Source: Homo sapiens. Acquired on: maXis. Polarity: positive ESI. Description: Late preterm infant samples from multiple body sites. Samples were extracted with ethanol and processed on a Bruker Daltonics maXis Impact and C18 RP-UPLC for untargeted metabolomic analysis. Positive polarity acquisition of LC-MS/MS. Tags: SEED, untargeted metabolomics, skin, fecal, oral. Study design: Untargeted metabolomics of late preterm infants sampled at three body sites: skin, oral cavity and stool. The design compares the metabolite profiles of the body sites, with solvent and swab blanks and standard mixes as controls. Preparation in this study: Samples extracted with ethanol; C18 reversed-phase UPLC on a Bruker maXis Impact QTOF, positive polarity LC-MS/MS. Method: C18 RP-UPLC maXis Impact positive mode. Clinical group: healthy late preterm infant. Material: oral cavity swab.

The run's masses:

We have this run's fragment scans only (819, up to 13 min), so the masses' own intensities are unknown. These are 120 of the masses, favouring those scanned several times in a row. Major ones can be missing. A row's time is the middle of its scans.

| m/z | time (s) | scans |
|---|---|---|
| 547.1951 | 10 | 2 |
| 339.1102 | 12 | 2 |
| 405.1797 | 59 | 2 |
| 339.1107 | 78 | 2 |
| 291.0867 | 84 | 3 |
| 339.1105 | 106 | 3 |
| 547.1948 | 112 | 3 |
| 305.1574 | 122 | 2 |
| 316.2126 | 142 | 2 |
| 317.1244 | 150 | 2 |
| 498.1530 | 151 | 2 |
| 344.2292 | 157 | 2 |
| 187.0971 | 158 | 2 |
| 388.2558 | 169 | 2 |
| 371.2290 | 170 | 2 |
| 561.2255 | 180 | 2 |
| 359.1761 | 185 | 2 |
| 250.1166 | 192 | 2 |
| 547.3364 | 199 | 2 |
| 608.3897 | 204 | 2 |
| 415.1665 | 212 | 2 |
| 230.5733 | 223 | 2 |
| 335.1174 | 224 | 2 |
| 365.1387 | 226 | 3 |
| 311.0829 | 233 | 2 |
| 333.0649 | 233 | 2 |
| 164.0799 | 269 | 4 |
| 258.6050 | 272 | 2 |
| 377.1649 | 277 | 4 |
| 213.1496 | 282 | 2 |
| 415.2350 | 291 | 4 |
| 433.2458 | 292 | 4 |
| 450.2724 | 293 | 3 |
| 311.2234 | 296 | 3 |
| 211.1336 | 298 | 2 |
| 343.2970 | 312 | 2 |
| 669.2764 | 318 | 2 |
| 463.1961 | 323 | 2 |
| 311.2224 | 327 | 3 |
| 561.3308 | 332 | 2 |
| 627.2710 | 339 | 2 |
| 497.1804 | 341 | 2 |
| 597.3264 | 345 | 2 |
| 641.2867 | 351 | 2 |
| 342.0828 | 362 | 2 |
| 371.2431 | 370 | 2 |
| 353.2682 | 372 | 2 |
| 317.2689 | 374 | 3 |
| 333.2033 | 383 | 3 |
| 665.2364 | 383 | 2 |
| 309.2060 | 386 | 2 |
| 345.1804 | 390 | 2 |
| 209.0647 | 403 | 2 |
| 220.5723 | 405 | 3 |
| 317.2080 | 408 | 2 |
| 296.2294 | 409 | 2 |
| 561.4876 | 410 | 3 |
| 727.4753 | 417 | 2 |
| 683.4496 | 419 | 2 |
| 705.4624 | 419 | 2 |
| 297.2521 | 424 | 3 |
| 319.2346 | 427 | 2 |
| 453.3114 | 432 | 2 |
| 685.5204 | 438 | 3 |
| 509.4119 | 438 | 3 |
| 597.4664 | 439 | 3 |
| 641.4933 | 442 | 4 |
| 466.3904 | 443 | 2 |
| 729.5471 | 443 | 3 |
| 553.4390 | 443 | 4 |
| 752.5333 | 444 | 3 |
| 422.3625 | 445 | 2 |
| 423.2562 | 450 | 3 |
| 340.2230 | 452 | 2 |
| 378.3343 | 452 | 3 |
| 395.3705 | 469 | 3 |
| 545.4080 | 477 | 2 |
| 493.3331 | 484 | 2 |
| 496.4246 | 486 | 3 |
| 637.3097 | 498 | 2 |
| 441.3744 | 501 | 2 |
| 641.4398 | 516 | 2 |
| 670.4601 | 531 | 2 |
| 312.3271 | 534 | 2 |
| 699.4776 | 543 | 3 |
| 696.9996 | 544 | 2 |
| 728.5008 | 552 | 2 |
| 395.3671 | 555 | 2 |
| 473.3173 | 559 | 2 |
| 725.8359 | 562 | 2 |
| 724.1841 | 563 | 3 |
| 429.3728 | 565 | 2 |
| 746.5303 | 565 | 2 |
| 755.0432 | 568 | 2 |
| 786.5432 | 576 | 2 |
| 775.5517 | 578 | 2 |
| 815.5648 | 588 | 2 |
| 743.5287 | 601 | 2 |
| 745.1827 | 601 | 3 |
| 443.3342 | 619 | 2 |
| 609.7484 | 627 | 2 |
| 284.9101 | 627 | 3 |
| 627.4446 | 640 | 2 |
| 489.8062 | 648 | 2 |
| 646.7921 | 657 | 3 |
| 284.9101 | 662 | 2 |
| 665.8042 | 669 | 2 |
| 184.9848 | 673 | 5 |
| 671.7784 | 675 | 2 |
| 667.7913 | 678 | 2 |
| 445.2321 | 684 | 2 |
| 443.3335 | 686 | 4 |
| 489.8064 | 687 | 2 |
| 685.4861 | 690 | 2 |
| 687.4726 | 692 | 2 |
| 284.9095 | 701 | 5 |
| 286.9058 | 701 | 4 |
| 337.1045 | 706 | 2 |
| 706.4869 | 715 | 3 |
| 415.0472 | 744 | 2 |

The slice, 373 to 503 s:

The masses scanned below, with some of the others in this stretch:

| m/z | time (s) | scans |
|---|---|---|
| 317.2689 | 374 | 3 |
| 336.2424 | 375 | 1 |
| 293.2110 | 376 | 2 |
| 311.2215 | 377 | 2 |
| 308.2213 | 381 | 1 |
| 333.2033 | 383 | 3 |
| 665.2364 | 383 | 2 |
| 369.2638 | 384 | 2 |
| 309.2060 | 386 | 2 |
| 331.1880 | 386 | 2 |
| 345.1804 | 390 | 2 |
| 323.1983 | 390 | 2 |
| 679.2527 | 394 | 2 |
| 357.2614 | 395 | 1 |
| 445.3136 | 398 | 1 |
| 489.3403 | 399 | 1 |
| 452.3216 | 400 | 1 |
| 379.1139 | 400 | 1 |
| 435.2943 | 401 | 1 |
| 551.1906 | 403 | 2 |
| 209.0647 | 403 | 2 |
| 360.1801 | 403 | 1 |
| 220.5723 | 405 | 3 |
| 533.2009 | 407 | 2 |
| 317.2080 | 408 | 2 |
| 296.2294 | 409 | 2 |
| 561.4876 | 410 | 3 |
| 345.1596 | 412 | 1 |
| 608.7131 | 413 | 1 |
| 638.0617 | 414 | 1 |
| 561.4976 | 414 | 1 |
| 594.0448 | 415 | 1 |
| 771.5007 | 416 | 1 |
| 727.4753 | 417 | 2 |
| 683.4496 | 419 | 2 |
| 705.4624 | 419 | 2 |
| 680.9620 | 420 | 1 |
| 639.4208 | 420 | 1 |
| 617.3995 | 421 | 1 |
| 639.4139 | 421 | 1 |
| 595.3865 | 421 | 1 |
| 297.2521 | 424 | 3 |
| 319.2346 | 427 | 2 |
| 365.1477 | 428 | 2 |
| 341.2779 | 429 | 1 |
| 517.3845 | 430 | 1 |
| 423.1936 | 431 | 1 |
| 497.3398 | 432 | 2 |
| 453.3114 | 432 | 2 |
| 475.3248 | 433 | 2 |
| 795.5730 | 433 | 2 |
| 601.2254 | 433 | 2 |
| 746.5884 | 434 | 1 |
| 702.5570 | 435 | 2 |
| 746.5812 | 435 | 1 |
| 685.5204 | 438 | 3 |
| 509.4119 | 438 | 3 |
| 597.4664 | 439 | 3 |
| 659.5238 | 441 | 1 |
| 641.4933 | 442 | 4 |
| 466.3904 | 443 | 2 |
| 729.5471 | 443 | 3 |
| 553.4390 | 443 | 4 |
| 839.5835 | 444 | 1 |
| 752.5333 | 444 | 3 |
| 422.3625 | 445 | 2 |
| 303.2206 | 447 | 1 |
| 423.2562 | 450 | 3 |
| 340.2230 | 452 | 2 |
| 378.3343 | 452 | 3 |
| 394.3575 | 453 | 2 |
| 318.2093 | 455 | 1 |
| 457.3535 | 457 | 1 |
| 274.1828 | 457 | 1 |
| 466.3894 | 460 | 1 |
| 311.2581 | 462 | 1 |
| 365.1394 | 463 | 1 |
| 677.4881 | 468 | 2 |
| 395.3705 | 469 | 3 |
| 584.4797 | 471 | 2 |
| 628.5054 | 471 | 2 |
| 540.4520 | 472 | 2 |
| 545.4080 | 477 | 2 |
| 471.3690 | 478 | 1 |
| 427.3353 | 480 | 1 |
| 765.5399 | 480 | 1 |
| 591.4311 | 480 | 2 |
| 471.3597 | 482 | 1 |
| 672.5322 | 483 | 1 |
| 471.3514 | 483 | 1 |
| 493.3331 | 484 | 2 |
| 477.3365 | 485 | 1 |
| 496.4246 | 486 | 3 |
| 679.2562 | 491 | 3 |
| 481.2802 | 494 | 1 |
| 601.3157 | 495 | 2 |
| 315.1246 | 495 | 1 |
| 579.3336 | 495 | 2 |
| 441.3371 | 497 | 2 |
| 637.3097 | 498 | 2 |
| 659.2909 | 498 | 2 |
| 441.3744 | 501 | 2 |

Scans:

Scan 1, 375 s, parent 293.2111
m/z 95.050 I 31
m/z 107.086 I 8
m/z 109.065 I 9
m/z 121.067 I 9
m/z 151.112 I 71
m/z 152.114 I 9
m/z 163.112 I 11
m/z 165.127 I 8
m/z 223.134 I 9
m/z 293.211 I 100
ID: The ion is C18H29O3+. Confidence 1.00.
Peak formulas, by exact mass: 293.211 C18H29O3+ precursor; 223.134 C13H19O3+ (C5H10 lost); 165.127 C11H17O+; 163.112 C11H15O+; 151.112 C10H15O+; 121.067 C8H9O+; 109.065 C7H9O+; 107.086 C8H11+; 95.050 C6H7O+

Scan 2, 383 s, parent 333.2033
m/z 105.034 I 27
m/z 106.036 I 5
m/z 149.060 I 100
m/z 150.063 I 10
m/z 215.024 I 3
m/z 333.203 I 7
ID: The ion is C18H30NaO4+. This ion alone may not settle the call. Confidence 0.94.
Peak formulas, by exact mass: 333.203 C18H30NaO4+ precursor; 149.060 C9H9O2+; 105.034 C7H5O+

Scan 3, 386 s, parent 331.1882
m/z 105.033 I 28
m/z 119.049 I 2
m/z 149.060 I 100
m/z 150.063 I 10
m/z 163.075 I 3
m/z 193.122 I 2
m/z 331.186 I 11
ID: [M+Na]+ of C18H28O4; best candidate, uncertain: 2-(2-heptoxyethoxy)ethyl benzoate, CCCCCCCOCCOCCOC(=O)c1ccccc1. Confidence 0.58.
Peak formulas, by exact mass: 331.186 C18H28NaO4+ precursor; 149.060 C9H9O2+; 105.033 C7H5O+
Structure candidates for C18H28O4 [M+Na]+, most likely first: 2-(2-heptoxyethoxy)ethyl benzoate, CCCCCCCOCCOCCOC(=O)c1ccccc1: 0.58; something else: 0.42

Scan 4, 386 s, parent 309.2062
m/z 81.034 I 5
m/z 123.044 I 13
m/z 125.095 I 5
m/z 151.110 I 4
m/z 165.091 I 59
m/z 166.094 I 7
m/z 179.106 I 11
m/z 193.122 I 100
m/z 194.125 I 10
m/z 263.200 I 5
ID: Comes out with scan 3, and together they fit one molecule, C18H28O4, as [M+Na]+ there and [M+H]+ here. The ion is then C18H29O4+.
Peak formulas, by exact mass: 263.200 C17H27O2+ (CH2O2 lost); 193.122 C12H17O2+; 179.106 C11H15O2+; 165.091 C10H13O2+; 123.044 C7H7O2+; 81.034 C5H5O+

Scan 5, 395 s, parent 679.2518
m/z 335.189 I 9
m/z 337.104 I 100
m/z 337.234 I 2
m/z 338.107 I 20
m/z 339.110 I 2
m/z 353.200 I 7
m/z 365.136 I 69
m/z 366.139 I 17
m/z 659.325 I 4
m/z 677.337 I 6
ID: Ion formula probably C38H40NaO10+. This ion alone may not settle the call. Confidence 0.72.
Peak formulas, by exact mass: 353.200 C19H29O6+; 335.189 C19H27O5+

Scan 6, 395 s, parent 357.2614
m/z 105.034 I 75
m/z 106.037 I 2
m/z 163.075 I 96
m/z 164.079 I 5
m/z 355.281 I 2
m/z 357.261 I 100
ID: Candidate ion formulas, none certain: C20H37O5+, score 0.19. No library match.

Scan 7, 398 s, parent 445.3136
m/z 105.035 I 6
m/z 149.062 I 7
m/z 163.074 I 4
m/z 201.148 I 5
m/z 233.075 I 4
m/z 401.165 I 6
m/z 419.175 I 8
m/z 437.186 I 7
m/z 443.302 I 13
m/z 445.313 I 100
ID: No confident formula. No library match.

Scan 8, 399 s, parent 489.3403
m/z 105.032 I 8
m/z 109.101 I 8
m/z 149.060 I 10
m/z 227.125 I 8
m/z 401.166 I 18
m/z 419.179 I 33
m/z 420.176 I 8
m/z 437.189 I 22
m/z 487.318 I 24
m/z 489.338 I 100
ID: No confident formula. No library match.

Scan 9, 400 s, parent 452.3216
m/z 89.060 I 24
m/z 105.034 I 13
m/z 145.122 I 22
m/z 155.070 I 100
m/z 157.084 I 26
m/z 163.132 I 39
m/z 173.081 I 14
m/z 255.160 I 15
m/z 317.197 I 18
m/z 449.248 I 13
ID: [M+NH4]+ of C22H42O8; best candidate, uncertain: Bis[2-(2-butoxyethoxy)ethyl] hexandioate, CCCCOCCOCCOC(=O)CCCCC(=O)OCCOCCOCCCC. Confidence 0.66.
Peak formulas, by exact mass: 173.081 C8H13O4+; 163.132 C8H19O3+; 155.070 C8H11O3+; 145.122 C8H17O2+; 105.034 C7H5O+; 89.060 C4H9O2+
Structure candidates for C22H42O8 [M+NH4]+, most likely first: Bis[2-(2-butoxyethoxy)ethyl] hexandioate, CCCCOCCOCCOC(=O)CCCCC(=O)OCCOCCOCCCC: 0.66; bis[2-[2-(2-methylpropoxy)ethoxy]ethyl] hexanedioate, CC(C)COCCOCCOC(=O)CCCCC(=O)OCCOCCOCC(C)C: 0.05; something else: 0.29

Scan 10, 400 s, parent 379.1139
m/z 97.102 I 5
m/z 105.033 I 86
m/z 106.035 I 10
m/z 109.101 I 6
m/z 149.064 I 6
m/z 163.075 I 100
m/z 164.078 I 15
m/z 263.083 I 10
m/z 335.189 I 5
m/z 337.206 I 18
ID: Likely formula C20H20O6 ([M+Na]+, ion C20H20NaO6+). Confidence 0.79. Class: Benzene and substituted derivatives.
Peak formulas, by exact mass: 109.101 C8H13+; 105.033 C7H5O+; 97.102 C7H13+
Structure candidates for C20H20O6 [M+Na]+, most likely first: CC(COC(=O)C(C)OC(=O)c1ccccc1)OC(=O)c1ccccc1 (in silico): 0.06; CC(COC(=O)c1ccccc1)OC(=O)C(C)OC(=O)c1ccccc1 (in silico): 0.04; something else: 0.90

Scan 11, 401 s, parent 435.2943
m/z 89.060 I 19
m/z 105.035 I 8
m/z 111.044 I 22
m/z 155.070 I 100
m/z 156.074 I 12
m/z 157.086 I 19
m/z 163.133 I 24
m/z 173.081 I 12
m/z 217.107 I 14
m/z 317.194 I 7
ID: Comes out with scan 9, and together they fit one molecule, C22H42O8, as [M+NH4]+ there and [M+H]+ here. [M+H]+ of C22H42O8. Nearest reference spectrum Bis[2-(2-butoxyethoxy)ethyl] hexandioate, C(CCCC(=O)OCCOCCOCCCC)C(=O)OCCOCCOCCCC; the fit is partial, so an isomer is as likely.
Peak formulas, by exact mass: 317.194 C16H29O6+; 217.107 C10H17O5+; 173.081 C8H13O4+; 163.133 C8H19O3+; 157.086 C8H13O3+; 155.070 C8H11O3+; 111.044 C6H7O2+; 89.060 C4H9O2+

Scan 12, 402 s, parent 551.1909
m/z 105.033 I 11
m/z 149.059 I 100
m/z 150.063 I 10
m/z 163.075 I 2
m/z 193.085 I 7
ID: Ion formula probably C30H31O10+. A better scan would help confirm this. Confidence 0.83.
Peak formulas, by exact mass: 193.085 C11H13O3+; 149.059 C9H9O2+; 105.033 C7H5O+

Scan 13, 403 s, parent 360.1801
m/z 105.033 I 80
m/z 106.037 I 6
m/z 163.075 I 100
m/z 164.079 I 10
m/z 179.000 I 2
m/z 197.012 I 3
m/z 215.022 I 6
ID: [M+NH4]+ of C20H22O5; best candidate, uncertain: Di(propylene glycol) dibenzoate, CC(COCC(C)OC(=O)c1ccccc1)OC(=O)c1ccccc1. Confidence 0.63. Class: Benzene and substituted derivatives.
Peak formulas, by exact mass: 163.075 C10H11O2+; 105.033 C7H5O+
Structure candidates for C20H22O5 [M+NH4]+, most likely first: Di(propylene glycol) dibenzoate, CC(COCC(C)OC(=O)c1ccccc1)OC(=O)c1ccccc1: 0.63; 2-(2-benzoyloxypropoxy)propyl benzoate, CC(COC(=O)c1ccccc1)OCC(C)OC(=O)c1ccccc1: 0.14; 2-(1-benzoyloxypropan-2-yloxy)propyl benzoate, CC(COC(=O)c1ccccc1)OC(C)COC(=O)c1ccccc1: 0.06; 3-(3-benzoyloxypropoxy)propyl benzoate, O=C(OCCCOCCCOC(=O)c1ccccc1)c1ccccc1: 0.04; something else: 0.13

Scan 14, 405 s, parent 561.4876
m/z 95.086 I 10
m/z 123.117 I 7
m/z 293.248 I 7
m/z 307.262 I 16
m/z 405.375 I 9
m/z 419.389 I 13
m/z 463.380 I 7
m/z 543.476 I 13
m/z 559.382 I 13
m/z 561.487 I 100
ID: The ion is C36H65O4+. Confidence 1.00. Class: Fatty Acyls.
Peak formulas, by exact mass: 561.487 C36H65O4+ precursor; 543.476 C36H63O3+ (H2O lost); 463.380 C29H51O4+ (C7H14 lost); 419.389 C28H51O2+; 405.375 C27H49O2+; 307.262 C20H35O2+; 293.248 C19H33O2+; 123.117 C9H15+; 95.086 C7H11+

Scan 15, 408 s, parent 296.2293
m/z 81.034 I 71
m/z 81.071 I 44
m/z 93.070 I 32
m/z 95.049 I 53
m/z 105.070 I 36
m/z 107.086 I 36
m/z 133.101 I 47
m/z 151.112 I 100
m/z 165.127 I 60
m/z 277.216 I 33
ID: A weak lead: FA 18:3;O, C18H30O3, [M+H]+. The selected precursor is its M+1 isotope peak. Confidence 0.53.

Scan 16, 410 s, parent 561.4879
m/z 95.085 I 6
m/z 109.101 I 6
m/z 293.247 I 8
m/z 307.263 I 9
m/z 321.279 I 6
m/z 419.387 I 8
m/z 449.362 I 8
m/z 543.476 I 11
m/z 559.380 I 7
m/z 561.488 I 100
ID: The ion is C36H65O4+. Confidence 0.99. Class: Fatty Acyls.
Peak formulas, by exact mass: 561.488 C36H65O4+ precursor; 543.476 C36H63O3+ (H2O lost); 449.362 C28H49O4+; 419.387 C28H51O2+; 321.279 C21H37O2+; 307.263 C20H35O2+; 293.247 C19H33O2+; 109.101 C8H13+; 95.085 C7H11+

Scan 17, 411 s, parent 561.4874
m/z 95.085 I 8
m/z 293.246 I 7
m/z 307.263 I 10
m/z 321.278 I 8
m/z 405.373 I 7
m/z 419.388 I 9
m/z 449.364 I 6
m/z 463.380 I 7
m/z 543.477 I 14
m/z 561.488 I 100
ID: The ion is C36H65O4+. A better scan would help confirm this. Confidence 0.92.
Peak formulas, by exact mass: 561.488 C36H65O4+ precursor; 543.477 C36H63O3+ (H2O lost); 463.380 C29H51O4+ (C7H14 lost); 449.364 C28H49O4+; 419.388 C28H51O2+; 405.373 C27H49O2+; 321.278 C21H37O2+; 307.263 C20H35O2+; 293.246 C19H33O2+; 95.085 C7H11+

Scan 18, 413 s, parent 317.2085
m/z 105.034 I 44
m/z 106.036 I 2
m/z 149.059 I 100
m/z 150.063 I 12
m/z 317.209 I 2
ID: A weak lead: FA 18:3;O, C18H30O3, [M+Na]+. This ion alone may not settle the call. Confidence 0.63.
Peak formulas, by exact mass: 317.209 C18H30NaO3+ precursor; 149.059 C9H9O2+; 105.034 C7H5O+

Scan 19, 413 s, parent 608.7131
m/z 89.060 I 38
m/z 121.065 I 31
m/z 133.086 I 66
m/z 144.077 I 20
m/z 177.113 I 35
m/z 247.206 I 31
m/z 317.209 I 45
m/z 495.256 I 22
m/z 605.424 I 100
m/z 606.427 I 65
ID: Fragments with one fitting formula: 89.060 C4H9O2+. No confident formula. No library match.

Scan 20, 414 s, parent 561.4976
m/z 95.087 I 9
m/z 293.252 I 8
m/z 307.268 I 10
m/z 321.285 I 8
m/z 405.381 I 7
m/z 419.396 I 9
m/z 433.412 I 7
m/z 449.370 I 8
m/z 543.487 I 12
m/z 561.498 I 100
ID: Precursor loses H2O to 543.487. Fragments with one fitting formula: 95.087 C7H11+. No confident formula. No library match.

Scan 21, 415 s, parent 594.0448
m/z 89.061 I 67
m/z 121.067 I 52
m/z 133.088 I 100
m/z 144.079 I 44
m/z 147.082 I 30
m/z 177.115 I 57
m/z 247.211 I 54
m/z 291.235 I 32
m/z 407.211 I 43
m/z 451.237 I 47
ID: Fragments with one fitting formula: 89.061 C4H9O2+. No confident formula. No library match.

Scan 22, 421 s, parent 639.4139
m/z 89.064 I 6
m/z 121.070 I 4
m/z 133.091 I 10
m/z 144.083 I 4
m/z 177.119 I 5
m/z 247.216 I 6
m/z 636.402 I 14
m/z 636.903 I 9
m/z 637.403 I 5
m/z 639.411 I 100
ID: Ion formula probably C33H60NaO10+. A better scan would help confirm this.

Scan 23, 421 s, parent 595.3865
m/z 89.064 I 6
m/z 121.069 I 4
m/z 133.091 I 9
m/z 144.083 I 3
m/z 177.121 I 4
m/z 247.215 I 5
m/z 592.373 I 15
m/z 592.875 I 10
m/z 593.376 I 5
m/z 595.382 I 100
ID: Ion formula probably C31H56NaO9+. A better scan would help confirm this.

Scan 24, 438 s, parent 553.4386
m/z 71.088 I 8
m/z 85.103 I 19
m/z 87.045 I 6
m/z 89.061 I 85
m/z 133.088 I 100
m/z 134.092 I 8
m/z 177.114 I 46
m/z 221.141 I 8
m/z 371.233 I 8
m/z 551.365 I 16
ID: Ion formula probably C29H61O9+. A better scan would help confirm this. Confidence 0.67.
Peak formulas, by exact mass: 177.114 C8H17O4+; 133.088 C6H13O3+; 89.061 C4H9O2+; 87.045 C4H7O2+; 85.103 C6H13+
Structure candidates for C29H60O9 [M+H]+, most likely first: CCCCCCCCCCCCCOCCOCCOCCOCCOCCOCCOCCOCCO: 0.15; something else: 0.85

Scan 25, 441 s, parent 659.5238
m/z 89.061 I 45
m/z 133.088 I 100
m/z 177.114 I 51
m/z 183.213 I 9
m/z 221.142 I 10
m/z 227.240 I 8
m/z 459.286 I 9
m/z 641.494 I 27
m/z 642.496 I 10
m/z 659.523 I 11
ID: Ion formula probably C39H72NaO6+.
Peak formulas, by exact mass: 659.523 C39H72NaO6+ precursor; 227.240 C15H31O+; 183.213 C13H27+

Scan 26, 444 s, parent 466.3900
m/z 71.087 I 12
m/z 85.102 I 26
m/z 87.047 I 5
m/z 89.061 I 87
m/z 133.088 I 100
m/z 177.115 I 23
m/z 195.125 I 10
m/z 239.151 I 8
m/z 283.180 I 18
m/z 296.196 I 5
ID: Fragments with one fitting formula: 89.061 C4H9O2+, 85.102 C6H13+, 71.087 C5H11+. No confident formula. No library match.

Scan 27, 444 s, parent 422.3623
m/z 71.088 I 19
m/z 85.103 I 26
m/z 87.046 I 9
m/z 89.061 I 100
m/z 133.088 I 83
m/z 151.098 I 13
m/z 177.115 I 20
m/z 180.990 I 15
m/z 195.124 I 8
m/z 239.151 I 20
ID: Fragments with one fitting formula: 89.061 C4H9O2+. No confident formula. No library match.

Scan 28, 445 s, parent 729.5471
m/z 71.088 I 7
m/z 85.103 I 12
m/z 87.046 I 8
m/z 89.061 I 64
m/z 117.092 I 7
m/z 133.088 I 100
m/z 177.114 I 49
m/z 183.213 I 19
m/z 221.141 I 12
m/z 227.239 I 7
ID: Fragments with one fitting formula: 117.092 C6H13O2+, 89.061 C4H9O2+. No confident formula. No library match.

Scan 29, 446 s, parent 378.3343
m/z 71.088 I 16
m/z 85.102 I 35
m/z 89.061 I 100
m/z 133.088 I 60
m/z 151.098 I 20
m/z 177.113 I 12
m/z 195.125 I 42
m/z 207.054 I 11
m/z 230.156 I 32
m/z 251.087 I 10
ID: Fragments with one fitting formula: 89.061 C4H9O2+, 85.102 C6H13+. No confident formula. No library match.

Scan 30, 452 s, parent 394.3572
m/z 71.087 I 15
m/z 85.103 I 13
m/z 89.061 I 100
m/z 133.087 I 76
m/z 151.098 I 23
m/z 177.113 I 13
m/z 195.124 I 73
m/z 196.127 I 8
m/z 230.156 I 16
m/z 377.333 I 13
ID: Likely formula C21H44O5 ([M+NH4]+, ion C21H48NO5+). Confidence 0.94. Class: Organooxygen compounds.
Peak formulas, by exact mass: 195.124 C8H19O5+; 151.098 C6H15O4+; 71.087 C5H11+
Structure candidates for C21H44O5 [M+NH4]+, most likely first: 2-[2-[2-(2-tridecoxyethoxy)ethoxy]ethoxy]ethanol, CCCCCCCCCCCCCOCCOCCOCCOCCO: 0.13; 2-[2-[2-(2-tridecan-7-yloxyethoxy)ethoxy]ethoxy]ethanol, CCCCCCC(CCCCCC)OCCOCCOCCOCCO: 0.06; CCCCCCCCCCCC(C)OCCOCCOCCOCCO (in silico): 0.04; something else: 0.77

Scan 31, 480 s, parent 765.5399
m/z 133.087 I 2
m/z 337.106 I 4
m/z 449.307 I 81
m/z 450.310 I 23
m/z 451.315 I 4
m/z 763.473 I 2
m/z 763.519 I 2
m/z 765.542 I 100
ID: Ion formula probably C42H79NaO8P+. This ion alone may not settle the call. Confidence 0.73.
Peak formulas, by exact mass: 765.542 C42H79NaO8P+ precursor; 449.307 C23H46O6P+

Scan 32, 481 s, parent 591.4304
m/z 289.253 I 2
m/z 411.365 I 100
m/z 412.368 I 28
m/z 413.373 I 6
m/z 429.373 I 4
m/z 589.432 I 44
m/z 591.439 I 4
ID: Likely formula C35H58O7 ([M+H]+, ion C35H59O7+). Confidence 0.95.
Peak formulas, by exact mass: 411.365 C29H47O+
Structure candidates for C35H58O7 [M+H]+, most likely first: CCC(CCC(C)C1CCC2C3C(=O)C=C4CC(OC5OC(CO)C(O)C(O)C5O)CCC4(C)C3CCC12C)C(C)C: 0.47; something else: 0.53

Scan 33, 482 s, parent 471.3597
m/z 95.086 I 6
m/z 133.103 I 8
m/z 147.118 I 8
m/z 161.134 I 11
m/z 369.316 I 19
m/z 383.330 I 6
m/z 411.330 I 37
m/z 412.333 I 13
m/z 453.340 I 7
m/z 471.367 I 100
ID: Fragments with one fitting formula: 161.134 C12H17+. No confident formula. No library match.

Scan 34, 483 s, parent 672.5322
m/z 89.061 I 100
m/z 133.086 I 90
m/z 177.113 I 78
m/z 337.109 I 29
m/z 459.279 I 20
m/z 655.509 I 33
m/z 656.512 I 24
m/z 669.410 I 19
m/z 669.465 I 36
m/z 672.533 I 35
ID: Ion formula probably C34H74NO11+. A better scan would help confirm this. Confidence 0.70.
Peak formulas, by exact mass: 672.533 C34H74NO11+ precursor; 459.279 C20H43O11+; 177.113 C8H17O4+; 133.086 C6H13O3+; 89.061 C4H9O2+
Structure candidates for C34H70O11 [M+NH4]+, most likely first: CCCCCCCCCCCCCCOCCOCCOCCOCCOCCOCCOCCOCCOCCOCCO: 0.24; CCCCCCCOCCOCCOCCOCCOCCOCCOCCOCCOCCOCCOCCCCCCC: 0.04; CCCCCCCCOCCOCCOCCOCCOCCOCCOCCOCCOCCOCCOCCCCCC: 0.03; something else: 0.69

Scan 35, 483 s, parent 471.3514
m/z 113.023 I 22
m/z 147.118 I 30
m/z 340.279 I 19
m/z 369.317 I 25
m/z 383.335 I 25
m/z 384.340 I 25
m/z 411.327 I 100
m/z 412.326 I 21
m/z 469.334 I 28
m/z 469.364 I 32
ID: Ion formula probably C30H47O4+. Confidence 0.55.
Peak formulas, by exact mass: 411.327 C28H43O2+ (C2H4O2 lost); 383.335 C27H43O+ (C3H4O3 lost); 369.317 C26H41O+; 147.118 C11H15+; 113.023 C5H5O3+

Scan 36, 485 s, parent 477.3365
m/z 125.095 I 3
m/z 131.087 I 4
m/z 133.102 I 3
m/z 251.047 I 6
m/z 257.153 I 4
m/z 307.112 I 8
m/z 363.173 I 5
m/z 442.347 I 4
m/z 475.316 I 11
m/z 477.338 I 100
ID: The ion is C30H46NaO3+. This ion alone may not settle the call.

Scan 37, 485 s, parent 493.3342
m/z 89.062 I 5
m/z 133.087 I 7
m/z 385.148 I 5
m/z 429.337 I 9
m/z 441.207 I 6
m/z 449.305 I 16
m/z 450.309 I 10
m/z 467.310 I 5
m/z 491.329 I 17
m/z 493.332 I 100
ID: Ion formula probably C30H46NaO4+. This ion alone may not settle the call. Confidence 0.53.
Peak formulas, by exact mass: 467.310 C28H44NaO4+ (C2H2 lost)

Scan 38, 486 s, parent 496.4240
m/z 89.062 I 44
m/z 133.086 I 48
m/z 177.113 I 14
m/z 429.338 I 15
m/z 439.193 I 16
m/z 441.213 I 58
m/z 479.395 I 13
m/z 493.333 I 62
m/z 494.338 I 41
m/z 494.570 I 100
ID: Ion formula probably C26H58NO7+. A better scan would help confirm this. Much of the strong signal is not assigned to this ion.

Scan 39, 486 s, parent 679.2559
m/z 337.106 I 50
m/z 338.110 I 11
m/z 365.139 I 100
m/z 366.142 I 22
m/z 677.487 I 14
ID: Candidate ion formulas, none certain: C40H39O10+, score 0.12. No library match.

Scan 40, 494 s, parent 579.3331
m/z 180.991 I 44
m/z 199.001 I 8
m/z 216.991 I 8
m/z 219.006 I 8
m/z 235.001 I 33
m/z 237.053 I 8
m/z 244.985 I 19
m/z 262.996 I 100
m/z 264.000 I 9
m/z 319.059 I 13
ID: Likely formula C28H51O10P ([M+H]+, ion C28H52O10P+). A better scan would help confirm this. Confidence 0.79.
Peak formulas, by exact mass: 244.985 C8H6O7P+; 216.991 C7H6O6P+; 180.991 C4H6O6P+
Structure candidates for C28H51O10P [M+H]+, most likely first: CCCCOC(=O)CC(C(=O)OCCCC)P(=O)(OCCCC)C(CC(=O)OCCCC)C(=O)OCCCC (in silico): 0.13; something else: 0.87

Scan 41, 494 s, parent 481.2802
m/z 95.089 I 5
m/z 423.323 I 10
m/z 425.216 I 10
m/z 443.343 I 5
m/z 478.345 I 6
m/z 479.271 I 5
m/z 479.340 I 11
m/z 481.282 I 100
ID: The ion is C24H42NaO8+. This ion alone may not settle the call.

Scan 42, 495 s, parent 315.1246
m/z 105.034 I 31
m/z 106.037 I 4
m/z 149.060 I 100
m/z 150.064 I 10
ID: Likely Diethylene glycol dibenzoate, O=C(OCCOCCOC(=O)c1ccccc1)c1ccccc1 or a close isomer (C18H18O5, [M+H]+). Confidence 0.89.
Peak formulas, by exact mass: 149.060 C9H9O2+; 105.034 C7H5O+
Structure candidates for C18H18O5 [M+H]+, most likely first: Diethylene glycol dibenzoate, O=C(OCCOCCOC(=O)c1ccccc1)c1ccccc1: 0.42; something else: 0.58

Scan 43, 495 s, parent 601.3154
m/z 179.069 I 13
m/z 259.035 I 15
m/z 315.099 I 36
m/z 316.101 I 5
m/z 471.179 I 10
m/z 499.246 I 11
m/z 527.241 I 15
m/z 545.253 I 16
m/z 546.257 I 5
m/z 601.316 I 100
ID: Elutes with scan 40, and together they fit one molecule, C28H51O10P, as [M+H]+ there and [M+Na]+ here. The ion is then C28H51NaO10P+.
Peak formulas, by exact mass: 601.316 C28H51NaO10P+ precursor; 545.253 C24H43NaO10P+ (C4H8 lost); 527.241 C24H41NaO9P+ (C4H10O lost); 471.179 C20H33NaO9P+; 179.069 C8H12NaO3+

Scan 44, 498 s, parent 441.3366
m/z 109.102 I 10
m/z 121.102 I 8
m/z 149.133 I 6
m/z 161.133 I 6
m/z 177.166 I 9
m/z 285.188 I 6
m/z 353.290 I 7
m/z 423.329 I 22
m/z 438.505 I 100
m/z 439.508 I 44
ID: Ion formula probably C29H45O3+. A better scan would help confirm this. Much of the strong signal is not assigned to this ion.

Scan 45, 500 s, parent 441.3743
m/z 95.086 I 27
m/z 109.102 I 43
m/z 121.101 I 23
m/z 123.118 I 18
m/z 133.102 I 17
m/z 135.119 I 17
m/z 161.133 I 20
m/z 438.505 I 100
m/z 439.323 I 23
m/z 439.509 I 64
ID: Likely formula C30H48O2 ([M+H]+, ion C30H49O2+). A better scan would help confirm this. Confidence 0.76.
Peak formulas, by exact mass: 161.133 C12H17+; 135.119 C10H15+; 133.102 C10H13+; 123.118 C9H15+; 121.101 C9H13+; 109.102 C8H13+; 95.086 C7H11+

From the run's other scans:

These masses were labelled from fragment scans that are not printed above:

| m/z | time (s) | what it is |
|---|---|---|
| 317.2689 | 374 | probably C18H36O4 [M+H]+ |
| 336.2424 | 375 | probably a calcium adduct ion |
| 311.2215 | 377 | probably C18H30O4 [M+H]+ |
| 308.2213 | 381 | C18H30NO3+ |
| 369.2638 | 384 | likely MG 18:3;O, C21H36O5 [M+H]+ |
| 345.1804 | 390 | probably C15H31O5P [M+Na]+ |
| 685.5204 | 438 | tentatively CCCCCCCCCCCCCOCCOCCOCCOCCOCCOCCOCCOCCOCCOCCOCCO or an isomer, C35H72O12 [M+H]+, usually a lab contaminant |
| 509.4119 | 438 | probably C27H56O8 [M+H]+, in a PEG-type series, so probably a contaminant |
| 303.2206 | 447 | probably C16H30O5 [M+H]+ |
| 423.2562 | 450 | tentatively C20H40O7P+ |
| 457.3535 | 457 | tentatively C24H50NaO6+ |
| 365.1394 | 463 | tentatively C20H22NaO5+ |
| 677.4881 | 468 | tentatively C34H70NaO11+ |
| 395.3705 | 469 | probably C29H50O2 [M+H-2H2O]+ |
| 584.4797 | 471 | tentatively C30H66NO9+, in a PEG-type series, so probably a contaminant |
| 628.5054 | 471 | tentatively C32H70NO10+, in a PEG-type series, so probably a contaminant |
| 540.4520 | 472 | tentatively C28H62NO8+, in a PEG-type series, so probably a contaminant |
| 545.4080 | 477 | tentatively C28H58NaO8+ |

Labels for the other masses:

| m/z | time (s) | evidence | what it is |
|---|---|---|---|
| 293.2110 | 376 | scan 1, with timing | probably [M+H-H2O]+ of the molecule that gives 311.2215 (C18H30O4) |
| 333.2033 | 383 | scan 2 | probably C18H30NaO4+ |
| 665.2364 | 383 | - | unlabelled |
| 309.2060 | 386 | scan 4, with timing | probably [M+H]+ of the molecule that gives 331.1880 (tentatively 2-(2-heptoxyethoxy)ethyl benzoate), usually a lab contaminant |
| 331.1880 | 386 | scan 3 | tentatively 2-(2-heptoxyethoxy)ethyl benzoate, C18H28O4 [M+Na]+, usually a lab contaminant |
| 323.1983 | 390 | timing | probably [M+H]+ of the molecule that gives 345.1804 (C15H31O5P) |
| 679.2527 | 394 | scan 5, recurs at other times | tentatively C38H40NaO10+ (perhaps background, or a peak's tail) |
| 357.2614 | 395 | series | probably a PEG-type polymer or detergent, one of a series 44.026 Da apart in neutral mass |
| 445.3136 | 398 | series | probably a PEG-type polymer or detergent, one of a series 44.026 Da apart in neutral mass |
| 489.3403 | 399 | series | probably a PEG-type polymer or detergent, one of a series 44.026 Da apart in neutral mass |
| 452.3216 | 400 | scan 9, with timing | probably [M+NH4]+ of the molecule that gives 435.2943 (tentatively Bis[2-(2-butoxyethoxy)ethyl] hexandioate or an isomer), usually a lab contaminant |
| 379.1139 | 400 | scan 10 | probably C20H20O6 [M+Na]+ |
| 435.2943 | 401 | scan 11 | tentatively Bis[2-(2-butoxyethoxy)ethyl] hexandioate or an isomer, C22H42O8 [M+H]+, usually a lab contaminant |
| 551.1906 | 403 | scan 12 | tentatively C30H31O10+ |
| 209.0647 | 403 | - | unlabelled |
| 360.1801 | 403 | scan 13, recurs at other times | tentatively Di(propylene glycol) dibenzoate, C20H22O5 [M+NH4]+, usually a lab contaminant (perhaps background, or a peak's tail) |
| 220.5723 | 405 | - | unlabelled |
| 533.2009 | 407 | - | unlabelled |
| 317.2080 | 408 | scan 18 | tentatively FA 18:3;O, C18H30O3 [M+Na]+ |
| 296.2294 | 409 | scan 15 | perhaps an isotope peak of C18H31O3+ |
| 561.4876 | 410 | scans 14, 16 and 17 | C36H65O4+ |
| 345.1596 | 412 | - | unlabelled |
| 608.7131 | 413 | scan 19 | unlabelled |
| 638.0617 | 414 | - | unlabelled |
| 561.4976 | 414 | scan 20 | unlabelled |
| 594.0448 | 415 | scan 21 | unlabelled |
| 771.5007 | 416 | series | probably a PEG-type polymer or detergent, one of a series 44.026 Da apart in neutral mass |
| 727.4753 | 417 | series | probably a PEG-type polymer or detergent, one of a series 44.026 Da apart in neutral mass |
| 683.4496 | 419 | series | probably a PEG-type polymer or detergent, one of a series 44.026 Da apart in neutral mass |
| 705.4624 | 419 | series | probably a PEG-type polymer or detergent, one of a series 44.026 Da apart in neutral mass |
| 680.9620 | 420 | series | probably a PEG-type polymer or detergent, one of a series 44.026 Da apart in neutral mass |
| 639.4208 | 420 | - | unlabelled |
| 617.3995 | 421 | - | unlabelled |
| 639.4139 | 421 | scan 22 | tentatively C33H60NaO10+ |
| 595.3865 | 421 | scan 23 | tentatively C31H56NaO9+ |
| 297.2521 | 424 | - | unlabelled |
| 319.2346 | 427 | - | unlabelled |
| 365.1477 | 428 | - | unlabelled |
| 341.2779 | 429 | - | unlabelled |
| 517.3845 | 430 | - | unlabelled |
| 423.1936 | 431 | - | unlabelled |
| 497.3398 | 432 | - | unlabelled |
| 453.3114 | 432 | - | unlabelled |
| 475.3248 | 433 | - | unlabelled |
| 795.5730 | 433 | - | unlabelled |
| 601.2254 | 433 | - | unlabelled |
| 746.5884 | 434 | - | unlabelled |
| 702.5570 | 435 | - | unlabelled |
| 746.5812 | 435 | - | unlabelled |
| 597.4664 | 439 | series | probably a PEG-type polymer or detergent, one of a series 44.026 Da apart in neutral mass |
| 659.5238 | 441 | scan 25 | tentatively C39H72NaO6+ |
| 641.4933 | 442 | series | probably a PEG-type polymer or detergent, one of a series 44.026 Da apart in neutral mass |
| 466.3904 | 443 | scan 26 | unlabelled |
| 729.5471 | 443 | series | probably a PEG-type polymer or detergent, one of a series 44.026 Da apart in neutral mass |
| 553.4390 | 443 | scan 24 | tentatively C29H61O9+, in a PEG-type series, so probably a contaminant |
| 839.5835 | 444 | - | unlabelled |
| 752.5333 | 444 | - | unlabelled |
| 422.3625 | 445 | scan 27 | unlabelled |
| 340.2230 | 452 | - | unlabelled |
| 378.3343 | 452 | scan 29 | unlabelled |
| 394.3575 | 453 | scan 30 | probably C21H44O5 [M+NH4]+ |
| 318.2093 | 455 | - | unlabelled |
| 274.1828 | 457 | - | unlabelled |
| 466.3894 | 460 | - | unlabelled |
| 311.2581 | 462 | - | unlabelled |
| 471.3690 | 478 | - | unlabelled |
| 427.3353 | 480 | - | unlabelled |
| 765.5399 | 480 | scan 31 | tentatively C42H79NaO8P+ |
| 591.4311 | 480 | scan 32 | probably C35H58O7 [M+H]+ |
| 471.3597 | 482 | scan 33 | unlabelled |
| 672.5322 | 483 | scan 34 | tentatively C34H74NO11+, in a PEG-type series, so probably a contaminant |
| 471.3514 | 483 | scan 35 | tentatively C30H47O4+ |
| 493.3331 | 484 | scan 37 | tentatively C30H46NaO4+ |
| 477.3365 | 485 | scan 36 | probably C30H46NaO3+ |
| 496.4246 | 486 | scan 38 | tentatively C26H58NO7+ (the spectrum may be mixed), in a PEG-type series, so probably a contaminant |
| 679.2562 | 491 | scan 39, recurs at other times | unlabelled (perhaps background, or a peak's tail) |
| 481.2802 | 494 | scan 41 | probably C24H42NaO8+ |
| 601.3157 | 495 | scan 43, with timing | probably [M+Na]+ of the molecule that gives 579.3336 (C28H51O10P) |
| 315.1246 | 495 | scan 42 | likely Diethylene glycol dibenzoate or an isomer, C18H18O5 [M+H]+, usually a lab contaminant |
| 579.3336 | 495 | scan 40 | probably C28H51O10P [M+H]+ |
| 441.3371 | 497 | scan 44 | tentatively C29H45O3+ (the spectrum may be mixed) |
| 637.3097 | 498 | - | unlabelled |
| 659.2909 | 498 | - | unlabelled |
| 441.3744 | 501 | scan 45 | probably C30H48O2 [M+H]+ |

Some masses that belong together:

- At 377 s, 2 masses probably come from one molecule, C18H30O4: 311.2215 [M+H]+ and 293.2110 [M+H-H2O]+.
- At 386 s, 2 masses probably come from one molecule, tentatively 2-(2-heptoxyethoxy)ethyl benzoate (C18H28O4), usually a lab contaminant: 331.1880 [M+Na]+ and 309.2060 [M+H]+.
- At 390 s, 2 masses probably come from one molecule, C15H31O5P: 345.1804 [M+Na]+ and 323.1983 [M+H]+.
- At 401 s, 2 masses probably come from one molecule, tentatively Bis[2-(2-butoxyethoxy)ethyl] hexandioate or an isomer (C22H42O8), usually a lab contaminant: 435.2943 [M+H]+ and 452.3216 [M+NH4]+.
- At 495 s, 2 masses probably come from one molecule, C28H51O10P: 579.3336 [M+H]+ and 601.3157 [M+Na]+.